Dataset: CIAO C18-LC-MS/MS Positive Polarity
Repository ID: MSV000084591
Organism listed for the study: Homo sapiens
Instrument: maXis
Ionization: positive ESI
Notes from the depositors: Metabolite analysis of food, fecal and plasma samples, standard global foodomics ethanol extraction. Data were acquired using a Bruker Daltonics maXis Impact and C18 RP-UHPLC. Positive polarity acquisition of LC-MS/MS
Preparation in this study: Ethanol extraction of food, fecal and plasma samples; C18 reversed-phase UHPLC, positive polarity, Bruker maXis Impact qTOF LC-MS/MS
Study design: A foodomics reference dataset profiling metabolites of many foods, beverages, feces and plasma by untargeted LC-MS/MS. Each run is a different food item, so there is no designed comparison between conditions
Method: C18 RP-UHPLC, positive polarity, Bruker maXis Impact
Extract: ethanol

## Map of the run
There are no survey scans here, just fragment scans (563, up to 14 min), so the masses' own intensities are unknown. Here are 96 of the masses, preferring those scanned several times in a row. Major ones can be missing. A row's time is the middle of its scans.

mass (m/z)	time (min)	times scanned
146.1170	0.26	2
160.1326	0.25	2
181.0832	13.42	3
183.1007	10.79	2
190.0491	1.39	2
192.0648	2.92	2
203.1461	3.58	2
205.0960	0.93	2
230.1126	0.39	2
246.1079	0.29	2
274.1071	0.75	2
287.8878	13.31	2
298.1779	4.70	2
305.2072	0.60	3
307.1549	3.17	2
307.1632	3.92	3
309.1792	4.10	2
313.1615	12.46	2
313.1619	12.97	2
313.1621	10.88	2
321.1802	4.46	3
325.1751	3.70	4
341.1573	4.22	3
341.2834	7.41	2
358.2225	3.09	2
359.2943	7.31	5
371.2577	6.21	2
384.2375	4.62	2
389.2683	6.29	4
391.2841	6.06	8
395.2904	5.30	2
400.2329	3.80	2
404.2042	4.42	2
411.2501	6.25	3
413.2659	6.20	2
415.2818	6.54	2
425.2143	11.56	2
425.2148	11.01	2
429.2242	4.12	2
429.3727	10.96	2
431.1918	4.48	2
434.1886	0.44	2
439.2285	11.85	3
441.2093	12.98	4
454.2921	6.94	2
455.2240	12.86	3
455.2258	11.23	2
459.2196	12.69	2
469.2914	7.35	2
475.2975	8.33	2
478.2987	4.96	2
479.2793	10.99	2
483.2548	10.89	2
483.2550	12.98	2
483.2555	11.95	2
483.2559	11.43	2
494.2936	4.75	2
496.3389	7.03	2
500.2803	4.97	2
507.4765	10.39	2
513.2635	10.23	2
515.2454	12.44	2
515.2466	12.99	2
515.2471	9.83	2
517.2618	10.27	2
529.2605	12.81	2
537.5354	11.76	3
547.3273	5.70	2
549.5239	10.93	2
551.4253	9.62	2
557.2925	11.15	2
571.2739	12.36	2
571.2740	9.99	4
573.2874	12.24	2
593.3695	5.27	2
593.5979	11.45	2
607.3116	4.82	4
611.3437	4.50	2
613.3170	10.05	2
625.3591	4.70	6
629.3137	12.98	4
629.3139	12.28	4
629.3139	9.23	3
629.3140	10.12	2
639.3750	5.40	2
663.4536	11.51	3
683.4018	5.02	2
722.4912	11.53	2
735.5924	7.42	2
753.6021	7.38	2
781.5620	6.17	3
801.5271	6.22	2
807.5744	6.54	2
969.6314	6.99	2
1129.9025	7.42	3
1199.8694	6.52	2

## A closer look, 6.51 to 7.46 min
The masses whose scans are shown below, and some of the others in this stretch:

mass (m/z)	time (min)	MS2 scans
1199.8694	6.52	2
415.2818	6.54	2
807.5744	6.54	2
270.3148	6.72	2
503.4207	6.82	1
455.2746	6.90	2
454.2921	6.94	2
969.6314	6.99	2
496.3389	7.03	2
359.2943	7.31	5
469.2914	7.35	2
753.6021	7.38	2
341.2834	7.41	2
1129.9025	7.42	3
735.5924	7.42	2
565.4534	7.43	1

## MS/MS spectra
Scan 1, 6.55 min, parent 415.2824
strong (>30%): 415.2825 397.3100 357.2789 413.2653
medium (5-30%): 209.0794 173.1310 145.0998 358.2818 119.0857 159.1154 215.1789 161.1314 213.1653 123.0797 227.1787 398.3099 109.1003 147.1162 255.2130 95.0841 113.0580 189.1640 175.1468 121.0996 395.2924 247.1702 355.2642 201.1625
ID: Low-mass fragments fit 173.1310 C13H17+, 161.1314 C12H17+, 159.1154 C12H15+, 147.1162 C11H15+, 145.0998 C11H13+, 109.1003 C8H13+.

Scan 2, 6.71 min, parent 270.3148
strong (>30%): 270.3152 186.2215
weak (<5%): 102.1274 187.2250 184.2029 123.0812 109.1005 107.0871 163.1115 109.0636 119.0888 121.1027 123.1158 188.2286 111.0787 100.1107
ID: The ion is C18H40N+. A better scan would help confirm this.
Fragment ions:
- m/z 102.1274 C6H16N+
- m/z 186.2215 C12H28N+ (loss of C6H12)
- m/z 270.3152 precursor

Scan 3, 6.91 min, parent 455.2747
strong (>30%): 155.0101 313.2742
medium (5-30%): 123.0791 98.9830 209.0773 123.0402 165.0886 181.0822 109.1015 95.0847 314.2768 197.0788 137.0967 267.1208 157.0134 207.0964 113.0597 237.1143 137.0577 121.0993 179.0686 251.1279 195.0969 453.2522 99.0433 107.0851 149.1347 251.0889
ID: Best ion formula, uncertain: C21H44O8P+. A better scan would help confirm this.

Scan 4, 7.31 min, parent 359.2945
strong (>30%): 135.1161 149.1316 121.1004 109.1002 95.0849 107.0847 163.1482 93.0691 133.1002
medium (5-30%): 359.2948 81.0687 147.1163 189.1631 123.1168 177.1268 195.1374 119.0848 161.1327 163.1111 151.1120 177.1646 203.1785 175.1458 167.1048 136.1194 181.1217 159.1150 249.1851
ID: [M+H-H2O]+ of C24H40O3; best candidate, uncertain: Lithocholic acid, CC(CCC(=O)O)C1CCC2C3CCC4CC(O)CCC4(C)C3CCC12C.
Fragment ions:
- m/z 81.0687 C6H9+
- m/z 93.0691 C7H9+
- m/z 95.0849 C7H11+
- m/z 107.0847 C8H11+
- m/z 109.1002 C8H13+
- m/z 119.0848 C9H11+
- m/z 123.1168 C9H15+
- m/z 133.1002 C10H13+
- m/z 135.1161 C10H15+
- m/z 147.1163 C11H15+
- m/z 149.1316 C11H17+
- m/z 163.1111 C11H15O+
- m/z 163.1482 C12H19+
- m/z 167.1048 C10H15O2+
- m/z 177.1268 C12H17O+
- m/z 181.1217 C11H17O2+
- m/z 189.1631 C14H21+
- m/z 195.1374 C12H19O2+
- m/z 203.1785 C15H23+
- m/z 359.2948 precursor
Ranked candidates for C24H40O3 [M+H-H2O]+:
- Lithocholic acid, CC(CCC(=O)O)C1CCC2C3CCC4CC(O)CCC4(C)C3CCC12C, p=0.60
- CC(CCC(=O)O)C1CCC2C3CCC4CCCC(O)C4(C)C3CCC12C, p=0.04
- 7alpha-Hydroxy-5beta-cholan-24-oic Acid, CC(CCC(=O)O)C1CCC2C3C(O)CC4CCCCC4(C)C3CCC12C, p=0.03
- not listed, p=0.33

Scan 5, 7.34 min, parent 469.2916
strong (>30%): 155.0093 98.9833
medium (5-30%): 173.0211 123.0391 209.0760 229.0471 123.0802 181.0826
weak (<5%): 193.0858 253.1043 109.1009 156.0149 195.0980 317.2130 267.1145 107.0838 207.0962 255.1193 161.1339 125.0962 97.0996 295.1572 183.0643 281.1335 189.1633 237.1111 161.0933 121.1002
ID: Likely the lipid LPG O-16:1 (C22H45O8P, [M+H]+). A better scan would help confirm this.
Fragment ions:
- m/z 98.9833 H4O4P+
- m/z 155.0093 C3H8O5P+
- m/z 193.0858 C11H13O3+

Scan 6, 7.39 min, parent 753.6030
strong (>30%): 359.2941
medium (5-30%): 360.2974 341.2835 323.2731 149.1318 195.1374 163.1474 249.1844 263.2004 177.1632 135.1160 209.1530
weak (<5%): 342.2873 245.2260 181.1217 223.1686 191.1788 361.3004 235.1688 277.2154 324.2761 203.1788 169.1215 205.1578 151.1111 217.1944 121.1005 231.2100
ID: Elutes with scan 4, and together they fit one molecule, C24H40O3, as [M+H-H2O]+ there and [2M+H]+ here. That would make the ion C48H81O6+.

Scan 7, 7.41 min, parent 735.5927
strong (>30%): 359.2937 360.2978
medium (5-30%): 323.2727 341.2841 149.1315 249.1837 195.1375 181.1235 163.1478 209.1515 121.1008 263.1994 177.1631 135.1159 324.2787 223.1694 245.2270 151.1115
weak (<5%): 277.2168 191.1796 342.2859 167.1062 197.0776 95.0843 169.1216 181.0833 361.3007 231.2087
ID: [M+H]+ of C48H78O5; a weak lead is CC(CCC(=O)OC1CCC2(C)C(CCC3C2CCC2(C)C(C(C)CCC(=O)O)CCC32)C1)C1CCC2C3CCC4CC(O)CCC4(C)C3CCC12C or something close to it.
Fragment ions:
- m/z 95.0843 C7H11+
- m/z 135.1159 C10H15+
- m/z 149.1315 C11H17+
- m/z 151.1115 C10H15O+
- m/z 163.1478 C12H19+
- m/z 167.1062 C10H15O2+
- m/z 169.1216 C10H17O2+
- m/z 177.1631 C13H21+
- m/z 195.1375 C12H19O2+
- m/z 249.1837 C16H25O2+
- m/z 263.1994 C17H27O2+
- m/z 323.2727 C24H35+
- m/z 359.2937 C24H39O2+
Ranked candidates for C48H78O5 [M+H]+:
- CC(CCC(=O)OC1CCC2(C)C(CCC3C2CCC2(C)C(C(C)CCC(=O)O)CCC32)C1)C1CCC2C3CCC4CC(O)CCC4(C)C3CCC12C, p=0.25
- CC(CCC(=O)OC(=O)CCC(C)C1CCC2C3CCC4CC(O)CCC4(C)C3CCC12C)C1CCC2C3CCC4CC(O)CCC4(C)C3CCC12C, p=0.04
- not listed, p=0.71

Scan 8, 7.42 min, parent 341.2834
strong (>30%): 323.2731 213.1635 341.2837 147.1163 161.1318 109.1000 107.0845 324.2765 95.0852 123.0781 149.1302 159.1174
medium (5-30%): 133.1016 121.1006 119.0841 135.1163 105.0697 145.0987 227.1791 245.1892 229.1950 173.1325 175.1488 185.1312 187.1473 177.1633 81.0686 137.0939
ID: Ion C24H37O+, likely [M+H-2H2O]+ of C24H40O3; structure open. Likely class: Steroids and steroid derivatives.
Fragment ions:
- m/z 81.0686 C6H9+
- m/z 95.0852 C7H11+
- m/z 105.0697 C8H9+
- m/z 107.0845 C8H11+
- m/z 109.1000 C8H13+
- m/z 119.0841 C9H11+
- m/z 135.1163 C10H15+
- m/z 147.1163 C11H15+
- m/z 161.1318 C12H17+
- m/z 173.1325 C13H17+
- m/z 177.1633 C13H21+
- m/z 185.1312 C14H17+
- m/z 187.1473 C14H19+
- m/z 213.1635 C16H21+
- m/z 227.1791 C17H23+
- m/z 245.1892 C17H25O+ (loss of C7H12)
- m/z 341.2837 precursor
Ranked candidates for C24H40O3 [M+H-2H2O]+:
- CC(CCC=O)C1CCC2C3C(O)CC4CCCCC4(C)C3CC(O)C12C, p=0.20
- not listed, p=0.80

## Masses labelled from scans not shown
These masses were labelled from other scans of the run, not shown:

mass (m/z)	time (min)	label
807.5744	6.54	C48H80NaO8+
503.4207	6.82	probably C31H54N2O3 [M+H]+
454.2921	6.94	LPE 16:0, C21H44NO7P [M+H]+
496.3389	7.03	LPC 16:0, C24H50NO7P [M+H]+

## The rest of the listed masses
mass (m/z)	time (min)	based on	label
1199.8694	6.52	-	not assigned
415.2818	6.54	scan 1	not assigned
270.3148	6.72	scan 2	probably C18H40N+
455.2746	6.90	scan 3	tentatively C21H44O8P+
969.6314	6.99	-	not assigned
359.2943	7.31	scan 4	tentatively Lithocholic acid, C24H40O3 [M+H-H2O]+
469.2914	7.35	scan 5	likely LPG O-16:1, C22H45O8P [M+H]+
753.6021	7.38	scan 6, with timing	probably [2M+H]+ of the molecule that gives 359.2943 (tentatively Lithocholic acid)
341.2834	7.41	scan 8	probably C24H40O3 [M+H-2H2O]+
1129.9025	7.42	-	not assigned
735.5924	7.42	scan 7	tentatively CC(CCC(=O)OC1CCC2(C)C(CCC3C2CCC2(C)C(C(C)CCC(=O)O)CCC32)C1)C1CCC2C3CCC4CC(O)CCC4(C)C3CCC12C or an isomer, C48H78O5 [M+H]+
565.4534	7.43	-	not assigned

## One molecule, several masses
- At 7.31 min, 2 masses probably come from one molecule, tentatively Lithocholic acid (C24H40O3): 359.2943 [M+H-H2O]+ and 753.6021 [2M+H]+.